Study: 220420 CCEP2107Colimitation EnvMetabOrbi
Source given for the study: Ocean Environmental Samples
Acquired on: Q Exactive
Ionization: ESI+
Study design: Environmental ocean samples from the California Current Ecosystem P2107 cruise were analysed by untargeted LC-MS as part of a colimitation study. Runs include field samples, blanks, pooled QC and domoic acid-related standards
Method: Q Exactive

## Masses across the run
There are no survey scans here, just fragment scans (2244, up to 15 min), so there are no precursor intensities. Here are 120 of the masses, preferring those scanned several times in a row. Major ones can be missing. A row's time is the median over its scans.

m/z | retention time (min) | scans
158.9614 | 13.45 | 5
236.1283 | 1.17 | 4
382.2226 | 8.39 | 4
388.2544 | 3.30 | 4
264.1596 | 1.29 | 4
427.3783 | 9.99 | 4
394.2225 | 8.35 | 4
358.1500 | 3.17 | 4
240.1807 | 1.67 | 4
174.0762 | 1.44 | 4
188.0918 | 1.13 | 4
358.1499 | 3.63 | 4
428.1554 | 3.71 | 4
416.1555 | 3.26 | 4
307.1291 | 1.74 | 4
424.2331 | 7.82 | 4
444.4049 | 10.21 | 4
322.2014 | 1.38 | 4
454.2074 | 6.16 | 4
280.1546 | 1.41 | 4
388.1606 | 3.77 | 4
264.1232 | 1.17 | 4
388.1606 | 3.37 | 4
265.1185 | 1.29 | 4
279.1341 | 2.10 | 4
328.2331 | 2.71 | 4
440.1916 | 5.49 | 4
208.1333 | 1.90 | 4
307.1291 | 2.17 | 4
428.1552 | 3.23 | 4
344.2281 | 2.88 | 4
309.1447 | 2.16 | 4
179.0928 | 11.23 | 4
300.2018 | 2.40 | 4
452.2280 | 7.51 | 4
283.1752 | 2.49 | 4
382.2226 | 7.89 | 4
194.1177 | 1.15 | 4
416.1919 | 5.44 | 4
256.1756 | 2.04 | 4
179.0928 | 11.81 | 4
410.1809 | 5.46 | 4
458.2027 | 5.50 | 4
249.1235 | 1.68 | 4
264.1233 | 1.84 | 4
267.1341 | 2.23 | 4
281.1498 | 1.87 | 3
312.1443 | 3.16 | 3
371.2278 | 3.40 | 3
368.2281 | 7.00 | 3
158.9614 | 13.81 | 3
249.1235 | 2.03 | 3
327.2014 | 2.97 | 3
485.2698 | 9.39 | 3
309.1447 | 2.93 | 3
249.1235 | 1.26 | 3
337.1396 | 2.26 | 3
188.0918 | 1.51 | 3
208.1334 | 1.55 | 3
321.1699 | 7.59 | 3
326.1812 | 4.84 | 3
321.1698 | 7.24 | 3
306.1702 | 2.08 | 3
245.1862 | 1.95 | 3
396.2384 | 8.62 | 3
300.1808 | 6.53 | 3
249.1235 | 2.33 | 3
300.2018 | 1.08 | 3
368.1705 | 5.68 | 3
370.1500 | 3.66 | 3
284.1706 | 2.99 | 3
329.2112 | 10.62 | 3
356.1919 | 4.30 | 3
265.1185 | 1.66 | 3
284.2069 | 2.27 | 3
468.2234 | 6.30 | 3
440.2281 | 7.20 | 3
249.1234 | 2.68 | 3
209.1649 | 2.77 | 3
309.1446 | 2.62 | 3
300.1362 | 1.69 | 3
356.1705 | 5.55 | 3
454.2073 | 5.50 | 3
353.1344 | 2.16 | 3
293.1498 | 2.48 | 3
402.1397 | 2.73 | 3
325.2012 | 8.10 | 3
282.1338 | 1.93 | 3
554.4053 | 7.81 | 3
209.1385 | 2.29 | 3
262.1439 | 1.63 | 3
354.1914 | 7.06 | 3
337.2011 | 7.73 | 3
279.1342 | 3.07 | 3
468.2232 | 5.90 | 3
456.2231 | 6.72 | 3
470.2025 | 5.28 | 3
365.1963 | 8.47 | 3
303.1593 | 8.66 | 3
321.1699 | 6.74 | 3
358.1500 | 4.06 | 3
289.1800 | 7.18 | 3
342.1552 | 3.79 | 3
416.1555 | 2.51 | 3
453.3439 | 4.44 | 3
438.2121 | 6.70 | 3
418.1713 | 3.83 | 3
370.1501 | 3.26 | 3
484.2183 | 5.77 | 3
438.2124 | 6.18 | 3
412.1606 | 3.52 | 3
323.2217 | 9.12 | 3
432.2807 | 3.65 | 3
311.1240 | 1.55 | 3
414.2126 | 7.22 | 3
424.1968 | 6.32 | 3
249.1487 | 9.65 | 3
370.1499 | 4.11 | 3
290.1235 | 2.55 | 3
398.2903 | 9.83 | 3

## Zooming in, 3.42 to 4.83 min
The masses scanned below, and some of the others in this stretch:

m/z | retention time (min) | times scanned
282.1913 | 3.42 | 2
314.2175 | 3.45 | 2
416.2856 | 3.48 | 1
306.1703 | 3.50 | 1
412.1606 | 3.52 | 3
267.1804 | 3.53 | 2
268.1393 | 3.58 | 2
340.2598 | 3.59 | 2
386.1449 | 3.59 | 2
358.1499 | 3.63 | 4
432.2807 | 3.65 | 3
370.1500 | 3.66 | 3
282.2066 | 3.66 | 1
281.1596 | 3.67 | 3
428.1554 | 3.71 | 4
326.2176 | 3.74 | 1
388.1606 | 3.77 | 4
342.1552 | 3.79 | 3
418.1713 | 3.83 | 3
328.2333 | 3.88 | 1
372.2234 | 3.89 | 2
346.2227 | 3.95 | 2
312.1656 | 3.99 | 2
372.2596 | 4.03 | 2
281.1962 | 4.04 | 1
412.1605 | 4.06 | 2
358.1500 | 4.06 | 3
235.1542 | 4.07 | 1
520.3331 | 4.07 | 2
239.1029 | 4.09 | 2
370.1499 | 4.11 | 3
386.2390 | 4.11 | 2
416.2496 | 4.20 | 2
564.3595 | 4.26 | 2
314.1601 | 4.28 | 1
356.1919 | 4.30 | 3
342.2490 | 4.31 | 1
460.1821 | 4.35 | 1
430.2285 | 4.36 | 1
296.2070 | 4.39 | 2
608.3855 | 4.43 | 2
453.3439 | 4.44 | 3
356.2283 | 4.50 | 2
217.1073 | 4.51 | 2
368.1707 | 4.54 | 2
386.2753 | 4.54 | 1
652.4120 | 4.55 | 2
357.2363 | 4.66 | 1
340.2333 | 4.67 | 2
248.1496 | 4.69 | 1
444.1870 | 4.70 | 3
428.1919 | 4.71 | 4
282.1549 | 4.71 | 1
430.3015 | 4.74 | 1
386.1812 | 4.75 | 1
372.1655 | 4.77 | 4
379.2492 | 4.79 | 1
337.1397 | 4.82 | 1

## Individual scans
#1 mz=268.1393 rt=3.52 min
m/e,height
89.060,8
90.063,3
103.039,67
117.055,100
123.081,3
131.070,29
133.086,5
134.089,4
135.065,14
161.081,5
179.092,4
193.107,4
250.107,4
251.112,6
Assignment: Likely formula C10H18O7 ([M+NH4]+, ion C10H22NO7+). Likely class: Carboxylic acids and derivatives.
Peak formulas, by exact mass:
m/z 251.112 C10H19O7+ loss of NH3
m/z 193.107 C8H17O5+ loss of C2H5NO2
m/z 179.092 C7H15O5+ loss of C3H7NO2
m/z 161.081 C7H13O4+ loss of C3H9NO3
m/z 135.065 C5H11O4+ loss of C5H11NO3
m/z 133.086 C6H13O3+ loss of C4H9NO4
m/z 131.070 C6H11O3+ loss of C4H11NO4
m/z 117.055 C5H9O3+ loss of C5H13NO4
m/z 103.039 C4H7O3+ loss of C6H15NO4
m/z 89.060 C4H9O2+ loss of C6H13NO5

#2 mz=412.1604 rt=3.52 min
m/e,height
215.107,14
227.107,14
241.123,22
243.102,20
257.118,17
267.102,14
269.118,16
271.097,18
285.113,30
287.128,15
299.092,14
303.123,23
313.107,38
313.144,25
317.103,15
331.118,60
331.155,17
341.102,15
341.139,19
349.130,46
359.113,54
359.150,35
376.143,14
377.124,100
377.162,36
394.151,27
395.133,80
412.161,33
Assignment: The ion is C19H26NO9+.
Peak formulas, by exact mass:
m/z 412.161 C19H26NO9+ precursor
m/z 394.151 C19H24NO8+ loss of H2O
m/z 377.124 C19H21O8+ loss of H2O + NH3
m/z 359.113 C19H19O7+ loss of 2 H2O + NH3
m/z 341.102 C19H17O6+
m/z 331.118 C18H19O6+
m/z 313.107 C18H17O5+
m/z 303.123 C17H19O5+ loss of C2H7NO4
m/z 299.092 C17H15O5+
m/z 287.128 C17H19O4+ loss of C2H7NO5
m/z 285.113 C17H17O4+
m/z 271.097 C16H15O4+
m/z 269.118 C17H17O3+
m/z 267.102 C17H15O3+
m/z 257.118 C16H17O3+ loss of C3H9NO6
m/z 243.102 C15H15O3+ loss of C4H11NO6
m/z 241.123 C16H17O2+ loss of C3H9NO7
m/z 227.107 C15H15O2+ loss of C4H11NO7
m/z 215.107 C14H15O2+ loss of C5H11NO7

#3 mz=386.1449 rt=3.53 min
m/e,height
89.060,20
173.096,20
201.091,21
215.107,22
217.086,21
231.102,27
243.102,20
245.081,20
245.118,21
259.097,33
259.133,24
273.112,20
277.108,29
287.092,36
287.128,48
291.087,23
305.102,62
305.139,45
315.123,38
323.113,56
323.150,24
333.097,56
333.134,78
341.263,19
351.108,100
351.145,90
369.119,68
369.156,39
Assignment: Likely formula C17H20O9 ([M+NH4]+, ion C17H24NO9+).
Peak formulas, by exact mass:
m/z 369.119 C17H21O9+ loss of NH3
m/z 351.108 C17H19O8+ loss of H2O + NH3
m/z 333.097 C17H17O7+ loss of 2 H2O + NH3
m/z 323.113 C16H19O7+ loss of CH5NO2
m/z 305.102 C16H17O6+
m/z 291.087 C15H15O6+
m/z 287.092 C16H15O5+
m/z 277.108 C15H17O5+ loss of C2H7NO4
m/z 273.112 C16H17O4+
m/z 259.133 C16H19O3+ loss of CH5NO6
m/z 259.097 C15H15O4+
m/z 245.118 C15H17O3+ loss of C2H7NO6
m/z 245.081 C14H13O4+
m/z 243.102 C15H15O3+
m/z 231.102 C14H15O3+ loss of C3H9NO6
m/z 217.086 C13H13O3+ loss of C4H11NO6
m/z 215.107 C14H15O2+ loss of C3H9NO7
m/z 201.091 C13H13O2+ loss of C4H11NO7
m/z 173.096 C12H13O+
m/z 89.060 C4H9O2+

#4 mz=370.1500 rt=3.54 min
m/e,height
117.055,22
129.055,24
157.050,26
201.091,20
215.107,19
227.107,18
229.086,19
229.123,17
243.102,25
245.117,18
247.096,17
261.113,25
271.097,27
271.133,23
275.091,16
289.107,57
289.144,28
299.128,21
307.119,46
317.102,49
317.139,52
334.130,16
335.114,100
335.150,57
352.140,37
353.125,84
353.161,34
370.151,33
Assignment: The ion is C17H24NO8+.
Peak formulas, by exact mass:
m/z 370.151 C17H24NO8+ precursor
m/z 352.140 C17H22NO7+ loss of H2O
m/z 335.114 C17H19O7+ loss of H2O + NH3
m/z 317.102 C17H17O6+ loss of 2 H2O + NH3
m/z 307.119 C16H19O6+ loss of CH5NO2
m/z 289.107 C16H17O5+
m/z 275.091 C15H15O5+
m/z 271.097 C16H15O4+
m/z 261.113 C15H17O4+ loss of C2H7NO4
m/z 247.096 C14H15O4+ loss of C3H9NO4
m/z 245.117 C15H17O3+ loss of C2H7NO5
m/z 243.102 C15H15O3+
m/z 229.123 C15H17O2+ loss of C2H7NO6
m/z 229.086 C14H13O3+
m/z 227.107 C15H15O2+
m/z 215.107 C14H15O2+ loss of C3H9NO6
m/z 201.091 C13H13O2+ loss of C4H11NO6
m/z 157.050 C7H9O4+
m/z 129.055 C6H9O3+
m/z 117.055 C5H9O3+

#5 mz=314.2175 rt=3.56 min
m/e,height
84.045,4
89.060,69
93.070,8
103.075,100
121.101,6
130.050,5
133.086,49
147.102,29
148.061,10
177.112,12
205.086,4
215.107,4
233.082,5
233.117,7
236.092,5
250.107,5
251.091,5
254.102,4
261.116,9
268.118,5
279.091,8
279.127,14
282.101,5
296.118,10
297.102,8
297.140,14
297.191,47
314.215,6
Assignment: Likely formula C13H28O7 ([M+NH4]+, ion C13H32NO7+).
Candidates for C13H28O7 [M+NH4]+, with the chance of each:
hexaethylene glycol monomethyl ether, COCCOCCOCCOCCOCCOCCO, p=0.46
other, p=0.54
Peak formulas, by exact mass:
m/z 314.215 C13H32NO7+ precursor
m/z 297.191 C13H29O7+ loss of NH3
m/z 147.102 C7H15O3+
m/z 133.086 C6H13O3+
m/z 121.101 C9H13+
m/z 103.075 C5H11O2+
m/z 93.070 C7H9+
m/z 89.060 C4H9O2+

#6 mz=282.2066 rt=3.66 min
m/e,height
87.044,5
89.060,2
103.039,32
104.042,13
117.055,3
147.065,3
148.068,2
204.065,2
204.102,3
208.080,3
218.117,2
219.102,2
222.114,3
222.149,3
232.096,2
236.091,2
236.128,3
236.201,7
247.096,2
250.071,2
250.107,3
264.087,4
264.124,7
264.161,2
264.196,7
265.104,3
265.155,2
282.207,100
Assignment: The ion is C16H28NO3+.
Peak formulas, by exact mass:
m/z 282.207 C16H28NO3+ precursor
m/z 264.196 C16H26NO2+ loss of H2O
m/z 236.201 C15H26NO+ loss of CH2O2
m/z 222.149 C13H20NO2+ loss of C3H8O
m/z 117.055 C5H9O3+ loss of C11H19N
m/z 103.039 C4H7O3+ loss of C12H21N
m/z 87.044 C4H7O2+ loss of C12H21NO

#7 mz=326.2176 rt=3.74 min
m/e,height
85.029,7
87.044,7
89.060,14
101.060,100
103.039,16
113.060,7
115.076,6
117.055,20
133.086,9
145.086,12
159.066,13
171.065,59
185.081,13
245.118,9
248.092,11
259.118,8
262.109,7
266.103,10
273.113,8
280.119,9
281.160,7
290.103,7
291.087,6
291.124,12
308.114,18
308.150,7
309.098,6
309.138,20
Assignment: Ion formula probably C14H32NO7+.
Peak formulas, by exact mass:
m/z 281.160 C12H25O7+ loss of C2H7N
m/z 171.065 C8H11O4+
m/z 159.066 C7H11O4+
m/z 145.086 C7H13O3+
m/z 133.086 C6H13O3+ loss of C8H19NO4
m/z 117.055 C5H9O3+
m/z 115.076 C6H11O2+
m/z 113.060 C6H9O2+
m/z 103.039 C4H7O3+
m/z 101.060 C5H9O2+
m/z 89.060 C4H9O2+
m/z 87.044 C4H7O2+
m/z 85.029 C4H5O2+

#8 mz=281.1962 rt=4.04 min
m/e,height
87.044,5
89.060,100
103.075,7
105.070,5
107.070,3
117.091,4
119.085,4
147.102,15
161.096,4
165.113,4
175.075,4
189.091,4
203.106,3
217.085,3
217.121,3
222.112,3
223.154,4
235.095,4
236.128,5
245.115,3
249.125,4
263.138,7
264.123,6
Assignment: Likely formula C13H28O6 ([M+H]+, ion C13H29O6+). Likely class: Organooxygen compounds.
Peak formulas, by exact mass:
m/z 147.102 C7H15O3+ loss of C6H14O3
m/z 105.070 C8H9+
m/z 103.075 C5H11O2+ loss of C8H18O4
m/z 89.060 C4H9O2+ loss of C9H20O4
m/z 87.044 C4H7O2+

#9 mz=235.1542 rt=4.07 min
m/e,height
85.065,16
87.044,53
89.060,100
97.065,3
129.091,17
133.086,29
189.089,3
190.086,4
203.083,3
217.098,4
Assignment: Likely formula C11H22O5 ([M+H]+, ion C11H23O5+). Likely class: Organooxygen compounds.
Candidates for C11H22O5 [M+H]+, with the chance of each:
2-[2-[2-(2-prop-2-enoxyethoxy)ethoxy]ethoxy]ethanol, C=CCOCCOCCOCCOCCO, p=0.38
2-[2-[2-(2-prop-1-en-2-yloxyethoxy)ethoxy]ethoxy]ethanol, C=C(C)OCCOCCOCCOCCO, p=0.12
other, p=0.50
Peak formulas, by exact mass:
m/z 133.086 C6H13O3+ loss of C5H10O2
m/z 129.091 C7H13O2+ loss of C4H10O3
m/z 89.060 C4H9O2+ loss of C7H14O3
m/z 87.044 C4H7O2+ loss of C7H16O3
m/z 85.065 C5H9O+ loss of C6H14O4

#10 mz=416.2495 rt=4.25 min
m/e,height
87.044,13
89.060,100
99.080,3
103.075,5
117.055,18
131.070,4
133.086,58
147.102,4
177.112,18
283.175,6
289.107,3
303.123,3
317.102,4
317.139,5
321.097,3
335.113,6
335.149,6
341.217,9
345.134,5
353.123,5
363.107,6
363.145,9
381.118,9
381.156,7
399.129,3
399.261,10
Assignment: Likely formula C17H34O10 ([M+NH4]+, ion C17H38NO10+).
Candidates for C17H34O10 [M+NH4]+, with the chance of each:
O=C(O)CCOCCOCCOCCOCCOCCOCCOCCO, p=0.09
COC(=O)COCCOCCOCCOCCOCCOCCOCCO, p=0.09
other, p=0.82
Peak formulas, by exact mass:
m/z 341.217 C15H33O8+ loss of C2H5NO2
m/z 283.175 C12H27O7+ loss of C5H11NO3
m/z 177.112 C8H17O4+
m/z 147.102 C7H15O3+
m/z 133.086 C6H13O3+
m/z 117.055 C5H9O3+
m/z 103.075 C5H11O2+
m/z 89.060 C4H9O2+
m/z 87.044 C4H7O2+

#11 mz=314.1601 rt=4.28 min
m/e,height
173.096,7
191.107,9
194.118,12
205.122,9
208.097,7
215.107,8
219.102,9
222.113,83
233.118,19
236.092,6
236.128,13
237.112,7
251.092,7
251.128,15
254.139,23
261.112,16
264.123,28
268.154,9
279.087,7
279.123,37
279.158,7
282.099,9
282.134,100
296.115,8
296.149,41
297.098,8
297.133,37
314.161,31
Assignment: The ion is C15H24NO6+.
Peak formulas, by exact mass:
m/z 314.161 C15H24NO6+ precursor
m/z 297.133 C15H21O6+ loss of NH3
m/z 296.149 C15H22NO5+ loss of H2O
m/z 282.134 C14H20NO5+ loss of CH4O
m/z 279.123 C15H19O5+ loss of H2O + NH3
m/z 268.154 C14H22NO4+ loss of CH2O2
m/z 264.123 C14H18NO4+
m/z 261.112 C15H17O4+ loss of 2 H2O + NH3
m/z 254.139 C13H20NO4+ loss of C2H4O2
m/z 251.128 C14H19O4+ loss of CH5NO2
m/z 251.092 C13H15O5+
m/z 237.112 C13H17O4+ loss of C2H7NO2
m/z 236.128 C13H18NO3+ loss of C2H6O3
m/z 236.092 C12H14NO4+
m/z 233.118 C14H17O3+
m/z 222.113 C12H16NO3+ loss of C3H8O3
m/z 219.102 C13H15O3+
m/z 215.107 C14H15O2+
m/z 208.097 C11H14NO3+ loss of C4H10O3
m/z 205.122 C13H17O2+ loss of C2H7NO4
m/z 194.118 C11H16NO2+ loss of C4H8O4
m/z 191.107 C12H15O2+ loss of C3H9NO4
m/z 173.096 C12H13O+

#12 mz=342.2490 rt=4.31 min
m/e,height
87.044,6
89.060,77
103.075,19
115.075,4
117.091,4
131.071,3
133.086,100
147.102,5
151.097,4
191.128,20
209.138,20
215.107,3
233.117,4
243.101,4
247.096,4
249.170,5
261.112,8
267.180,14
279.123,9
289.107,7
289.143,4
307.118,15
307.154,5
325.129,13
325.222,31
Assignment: Likely formula C15H32O7 ([M+NH4]+, ion C15H36NO7+). Likely class: Organooxygen compounds.
Peak formulas, by exact mass:
m/z 325.222 C15H33O7+ loss of NH3
m/z 267.180 C12H27O6+ loss of C3H9NO
m/z 249.170 C12H25O5+
m/z 209.138 C9H21O5+ loss of C6H15NO2
m/z 151.097 C6H15O4+ loss of C9H21NO3
m/z 147.102 C7H15O3+
m/z 133.086 C6H13O3+
m/z 117.091 C6H13O2+
m/z 103.075 C5H11O2+
m/z 89.060 C4H9O2+
m/z 87.044 C4H7O2+

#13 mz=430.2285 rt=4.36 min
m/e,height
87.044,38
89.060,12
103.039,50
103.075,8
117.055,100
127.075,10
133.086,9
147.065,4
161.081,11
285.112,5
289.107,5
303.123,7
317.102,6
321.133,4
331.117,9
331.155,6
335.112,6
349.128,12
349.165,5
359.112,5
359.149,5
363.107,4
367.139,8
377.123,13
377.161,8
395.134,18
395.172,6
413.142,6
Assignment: Likely formula C17H32O11 ([M+NH4]+, ion C17H36NO11+). Likely class: Carboxylic acids and derivatives.
Candidates for C17H32O11 [M+NH4]+, with the chance of each:
COC(=O)COCCOCCOCCOCCOCCOCCOCC(=O)O, p=0.44
other, p=0.56
Peak formulas, by exact mass:
m/z 161.081 C7H13O4+
m/z 147.065 C6H11O4+
m/z 133.086 C6H13O3+
m/z 127.075 C7H11O2+
m/z 117.055 C5H9O3+
m/z 103.075 C5H11O2+
m/z 103.039 C4H7O3+
m/z 89.060 C4H9O2+
m/z 87.044 C4H7O2+

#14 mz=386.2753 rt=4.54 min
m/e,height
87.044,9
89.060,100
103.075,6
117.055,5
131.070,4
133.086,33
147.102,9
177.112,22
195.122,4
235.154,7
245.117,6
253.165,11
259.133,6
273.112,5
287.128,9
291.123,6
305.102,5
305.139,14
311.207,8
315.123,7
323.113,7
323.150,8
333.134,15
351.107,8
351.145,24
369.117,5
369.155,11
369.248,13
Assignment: Likely formula C17H36O8 ([M+NH4]+, ion C17H40NO8+). Likely class: Organooxygen compounds.
Peak formulas, by exact mass:
m/z 369.248 C17H37O8+ loss of NH3
m/z 311.207 C14H31O7+ loss of C3H9NO
m/z 253.165 C11H25O6+ loss of C6H15NO2
m/z 195.122 C8H19O5+ loss of C9H21NO3
m/z 177.112 C8H17O4+
m/z 147.102 C7H15O3+
m/z 133.086 C6H13O3+
m/z 131.070 C6H11O3+
m/z 117.055 C5H9O3+
m/z 103.075 C5H11O2+
m/z 89.060 C4H9O2+
m/z 87.044 C4H7O2+

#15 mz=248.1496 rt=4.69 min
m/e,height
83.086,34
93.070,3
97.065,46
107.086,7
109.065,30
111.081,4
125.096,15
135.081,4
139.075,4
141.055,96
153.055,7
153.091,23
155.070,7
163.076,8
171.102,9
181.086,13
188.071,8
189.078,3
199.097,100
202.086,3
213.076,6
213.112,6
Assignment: Likely formula C11H18O5 ([M+NH4]+, ion C11H22NO5+).
Peak formulas, by exact mass:
m/z 213.112 C11H17O4+ loss of H2O + NH3
m/z 199.097 C10H15O4+
m/z 181.086 C10H13O3+
m/z 171.102 C9H15O3+ loss of C2H7NO2
m/z 163.076 C10H11O2+
m/z 155.070 C8H11O3+
m/z 153.091 C9H13O2+
m/z 153.055 C8H9O3+
m/z 125.096 C8H13O+ loss of C3H9NO4
m/z 111.081 C7H11O+ loss of C4H11NO4
m/z 109.065 C7H9O+
m/z 107.086 C8H11+
m/z 97.065 C6H9O+ loss of C5H13NO4
m/z 83.086 C6H11+ loss of C5H11NO5

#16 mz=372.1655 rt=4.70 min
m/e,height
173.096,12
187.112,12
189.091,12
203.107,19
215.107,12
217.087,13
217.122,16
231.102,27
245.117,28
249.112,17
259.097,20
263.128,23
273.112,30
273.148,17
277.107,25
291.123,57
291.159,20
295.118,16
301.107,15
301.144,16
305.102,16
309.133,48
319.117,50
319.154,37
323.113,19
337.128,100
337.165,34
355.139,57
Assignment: Likely formula C17H22O8 ([M+NH4]+, ion C17H26NO8+).
Peak formulas, by exact mass:
m/z 355.139 C17H23O8+ loss of NH3
m/z 337.128 C17H21O7+ loss of H2O + NH3
m/z 323.113 C16H19O7+
m/z 319.117 C17H19O6+ loss of 2 H2O + NH3
m/z 309.133 C16H21O6+ loss of CH5NO2
m/z 305.102 C16H17O6+
m/z 301.107 C17H17O5+
m/z 295.118 C15H19O6+ loss of C2H7NO2
m/z 291.123 C16H19O5+
m/z 277.107 C15H17O5+
m/z 273.112 C16H17O4+
m/z 263.128 C15H19O4+ loss of C2H7NO4
m/z 259.097 C15H15O4+
m/z 249.112 C14H17O4+ loss of C3H9NO4
m/z 245.117 C15H17O3+
m/z 231.102 C14H15O3+
m/z 217.122 C14H17O2+ loss of C3H9NO6
m/z 215.107 C14H15O2+
m/z 203.107 C13H15O2+ loss of C4H11NO6
m/z 189.091 C12H13O2+ loss of C5H13NO6
m/z 187.112 C13H15O+ loss of C4H11NO7
m/z 173.096 C12H13O+ loss of C5H13NO7

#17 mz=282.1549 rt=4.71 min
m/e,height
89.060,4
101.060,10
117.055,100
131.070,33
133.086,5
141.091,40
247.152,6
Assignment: Likely formula C11H20O7 ([M+NH4]+, ion C11H24NO7+).
Peak formulas, by exact mass:
m/z 141.091 C8H13O2+
m/z 133.086 C6H13O3+ loss of C5H11NO4
m/z 131.070 C6H11O3+ loss of C5H13NO4
m/z 117.055 C5H9O3+ loss of C6H15NO4
m/z 101.060 C5H9O2+ loss of C6H15NO5
m/z 89.060 C4H9O2+ loss of C7H15NO5

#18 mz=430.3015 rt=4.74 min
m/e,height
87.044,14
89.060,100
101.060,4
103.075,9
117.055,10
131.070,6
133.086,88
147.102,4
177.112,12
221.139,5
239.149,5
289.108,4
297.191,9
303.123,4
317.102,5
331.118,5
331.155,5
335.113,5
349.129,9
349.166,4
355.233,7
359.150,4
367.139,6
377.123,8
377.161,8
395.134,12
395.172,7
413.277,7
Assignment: Likely formula C19H40O9 ([M+NH4]+, ion C19H44NO9+). Likely class: Organooxygen compounds.
Peak formulas, by exact mass:
m/z 355.233 C16H35O8+ loss of C3H9NO
m/z 297.191 C13H29O7+ loss of C6H15NO2
m/z 239.149 C10H23O6+ loss of C9H21NO3
m/z 221.139 C10H21O5+
m/z 177.112 C8H17O4+
m/z 133.086 C6H13O3+
m/z 131.070 C6H11O3+
m/z 117.055 C5H9O3+
m/z 103.075 C5H11O2+
m/z 89.060 C4H9O2+
m/z 87.044 C4H7O2+

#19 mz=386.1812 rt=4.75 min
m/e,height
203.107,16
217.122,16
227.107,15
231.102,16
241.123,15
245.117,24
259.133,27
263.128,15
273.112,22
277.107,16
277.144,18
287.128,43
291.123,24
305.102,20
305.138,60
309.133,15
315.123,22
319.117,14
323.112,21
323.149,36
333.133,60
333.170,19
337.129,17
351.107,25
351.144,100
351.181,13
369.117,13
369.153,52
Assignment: Likely formula C18H24O8 ([M+NH4]+, ion C18H28NO8+).
Peak formulas, by exact mass:
m/z 351.144 C18H23O7+ loss of H2O + NH3
m/z 337.129 C17H21O7+
m/z 333.133 C18H21O6+ loss of 2 H2O + NH3
m/z 323.149 C17H23O6+ loss of CH5NO2
m/z 323.112 C16H19O7+
m/z 319.117 C17H19O6+
m/z 315.123 C18H19O5+
m/z 309.133 C16H21O6+ loss of C2H7NO2
m/z 305.138 C17H21O5+
m/z 305.102 C16H17O6+
m/z 291.123 C16H19O5+
m/z 287.128 C17H19O4+
m/z 277.144 C16H21O4+ loss of C2H7NO4
m/z 277.107 C15H17O5+
m/z 273.112 C16H17O4+
m/z 263.128 C15H19O4+ loss of C3H9NO4
m/z 259.133 C16H19O3+
m/z 245.117 C15H17O3+
m/z 241.123 C16H17O2+
m/z 227.107 C15H15O2+
m/z 217.122 C14H17O2+ loss of C4H11NO6
m/z 203.107 C13H15O2+ loss of C5H13NO6

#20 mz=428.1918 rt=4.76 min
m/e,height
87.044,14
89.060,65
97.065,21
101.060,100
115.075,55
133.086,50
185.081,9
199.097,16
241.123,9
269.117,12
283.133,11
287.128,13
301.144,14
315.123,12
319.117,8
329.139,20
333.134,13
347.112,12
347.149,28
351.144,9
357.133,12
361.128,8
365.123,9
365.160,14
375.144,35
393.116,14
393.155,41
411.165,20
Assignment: Likely formula C20H26O9 ([M+NH4]+, ion C20H30NO9+).
Peak formulas, by exact mass:
m/z 411.165 C20H27O9+ loss of NH3
m/z 393.155 C20H25O8+ loss of H2O + NH3
m/z 375.144 C20H23O7+ loss of 2 H2O + NH3
m/z 365.160 C19H25O7+ loss of CH5NO2
m/z 365.123 C18H21O8+
m/z 361.128 C19H21O7+
m/z 357.133 C20H21O6+
m/z 351.144 C18H23O7+ loss of C2H7NO2
m/z 347.149 C19H23O6+
m/z 347.112 C18H19O7+
m/z 333.134 C18H21O6+
m/z 329.139 C19H21O5+
m/z 319.117 C17H19O6+
m/z 315.123 C18H19O5+
m/z 301.144 C18H21O4+
m/z 287.128 C17H19O4+
m/z 283.133 C18H19O3+
m/z 269.117 C17H17O3+
m/z 199.097 C10H15O4+
m/z 185.081 C9H13O4+
m/z 133.086 C6H13O3+
m/z 115.075 C6H11O2+
m/z 101.060 C5H9O2+
m/z 97.065 C6H9O+
m/z 89.060 C4H9O2+
m/z 87.044 C4H7O2+

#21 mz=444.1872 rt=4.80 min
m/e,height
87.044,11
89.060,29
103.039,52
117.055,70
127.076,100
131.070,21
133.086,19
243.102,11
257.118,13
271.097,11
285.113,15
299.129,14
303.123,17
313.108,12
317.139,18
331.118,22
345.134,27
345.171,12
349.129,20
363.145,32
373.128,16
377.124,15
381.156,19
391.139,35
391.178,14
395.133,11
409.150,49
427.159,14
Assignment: Likely formula C20H26O10 ([M+NH4]+, ion C20H30NO10+).
Peak formulas, by exact mass:
m/z 427.159 C20H27O10+ loss of NH3
m/z 409.150 C20H25O9+ loss of H2O + NH3
m/z 391.139 C20H23O8+ loss of 2 H2O + NH3
m/z 377.124 C19H21O8+
m/z 373.128 C20H21O7+
m/z 363.145 C19H23O7+
m/z 349.129 C18H21O7+
m/z 345.134 C19H21O6+
m/z 331.118 C18H19O6+
m/z 317.139 C18H21O5+
m/z 313.108 C18H17O5+
m/z 303.123 C17H19O5+
m/z 299.129 C18H19O4+
m/z 285.113 C17H17O4+
m/z 243.102 C15H15O3+
m/z 133.086 C6H13O3+
m/z 131.070 C6H11O3+
m/z 127.076 C7H11O2+
m/z 117.055 C5H9O3+
m/z 103.039 C4H7O3+
m/z 89.060 C4H9O2+
m/z 87.044 C4H7O2+

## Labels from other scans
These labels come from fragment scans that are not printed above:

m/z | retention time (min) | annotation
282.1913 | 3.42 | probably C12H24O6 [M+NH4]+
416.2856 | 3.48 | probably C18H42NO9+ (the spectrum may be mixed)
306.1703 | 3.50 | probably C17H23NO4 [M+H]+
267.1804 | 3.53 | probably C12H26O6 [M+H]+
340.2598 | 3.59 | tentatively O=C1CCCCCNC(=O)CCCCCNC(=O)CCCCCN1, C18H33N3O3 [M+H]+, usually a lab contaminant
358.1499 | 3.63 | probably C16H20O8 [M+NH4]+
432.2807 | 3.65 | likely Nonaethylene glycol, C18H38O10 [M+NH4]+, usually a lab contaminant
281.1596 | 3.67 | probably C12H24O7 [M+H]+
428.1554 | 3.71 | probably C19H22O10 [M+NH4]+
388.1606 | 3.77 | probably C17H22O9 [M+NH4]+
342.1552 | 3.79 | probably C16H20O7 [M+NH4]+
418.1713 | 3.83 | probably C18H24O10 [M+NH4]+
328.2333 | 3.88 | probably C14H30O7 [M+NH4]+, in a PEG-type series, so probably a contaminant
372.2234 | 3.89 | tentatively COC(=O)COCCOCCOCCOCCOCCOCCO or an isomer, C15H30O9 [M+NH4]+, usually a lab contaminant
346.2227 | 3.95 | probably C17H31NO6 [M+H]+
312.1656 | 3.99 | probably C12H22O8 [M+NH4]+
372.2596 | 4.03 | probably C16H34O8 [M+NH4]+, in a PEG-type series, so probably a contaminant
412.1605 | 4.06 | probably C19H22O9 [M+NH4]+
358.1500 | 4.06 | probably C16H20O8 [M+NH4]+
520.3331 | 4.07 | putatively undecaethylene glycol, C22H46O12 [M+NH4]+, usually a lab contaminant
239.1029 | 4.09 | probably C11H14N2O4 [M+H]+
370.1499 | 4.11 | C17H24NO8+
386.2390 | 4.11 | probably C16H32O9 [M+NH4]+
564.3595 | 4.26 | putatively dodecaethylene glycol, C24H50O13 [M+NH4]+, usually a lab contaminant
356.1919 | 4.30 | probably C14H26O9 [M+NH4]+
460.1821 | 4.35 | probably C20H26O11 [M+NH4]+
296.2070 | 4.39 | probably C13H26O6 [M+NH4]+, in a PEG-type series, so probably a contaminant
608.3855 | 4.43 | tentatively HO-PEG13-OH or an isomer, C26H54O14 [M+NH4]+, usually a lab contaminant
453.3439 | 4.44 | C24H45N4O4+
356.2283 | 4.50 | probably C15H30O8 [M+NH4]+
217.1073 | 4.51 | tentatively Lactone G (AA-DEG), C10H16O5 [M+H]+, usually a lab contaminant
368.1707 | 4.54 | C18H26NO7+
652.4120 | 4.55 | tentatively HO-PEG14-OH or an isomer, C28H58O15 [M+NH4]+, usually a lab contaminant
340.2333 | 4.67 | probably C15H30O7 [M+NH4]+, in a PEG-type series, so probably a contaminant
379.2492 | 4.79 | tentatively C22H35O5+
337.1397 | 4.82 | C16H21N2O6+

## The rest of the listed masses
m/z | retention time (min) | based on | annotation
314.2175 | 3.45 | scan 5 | probably C13H28O7 [M+NH4]+
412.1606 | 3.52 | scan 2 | C19H26NO9+
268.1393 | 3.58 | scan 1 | probably C10H18O7 [M+NH4]+
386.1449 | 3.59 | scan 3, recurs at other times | probably C17H20O9 [M+NH4]+ (perhaps background, or a peak's tail)
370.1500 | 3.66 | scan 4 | C17H24NO8+
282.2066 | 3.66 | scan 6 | C16H28NO3+
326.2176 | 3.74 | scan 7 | tentatively C14H32NO7+
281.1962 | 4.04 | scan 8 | probably C13H28O6 [M+H]+
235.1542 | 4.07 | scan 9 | probably C11H22O5 [M+H]+
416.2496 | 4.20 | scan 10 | probably C17H34O10 [M+NH4]+
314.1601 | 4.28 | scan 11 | C15H24NO6+
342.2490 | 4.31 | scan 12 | probably C15H32O7 [M+NH4]+, in a PEG-type series, so probably a contaminant
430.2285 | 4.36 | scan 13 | probably C17H32O11 [M+NH4]+, in a PEG-type series, so probably a contaminant
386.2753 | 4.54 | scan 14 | probably C17H36O8 [M+NH4]+, in a PEG-type series, so probably a contaminant
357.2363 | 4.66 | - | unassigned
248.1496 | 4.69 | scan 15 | probably C11H18O5 [M+NH4]+
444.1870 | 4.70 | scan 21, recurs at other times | probably C20H26O10 [M+NH4]+ (perhaps background, or a peak's tail)
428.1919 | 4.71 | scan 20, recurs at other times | probably C20H26O9 [M+NH4]+ (perhaps background, or a peak's tail)
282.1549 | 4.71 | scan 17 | probably C11H20O7 [M+NH4]+
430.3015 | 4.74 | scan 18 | probably C19H40O9 [M+NH4]+, in a PEG-type series, so probably a contaminant
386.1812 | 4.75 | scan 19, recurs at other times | probably C18H24O8 [M+NH4]+ (perhaps background, or a peak's tail)
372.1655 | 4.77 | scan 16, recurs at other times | probably C17H22O8 [M+NH4]+ (perhaps background, or a peak's tail)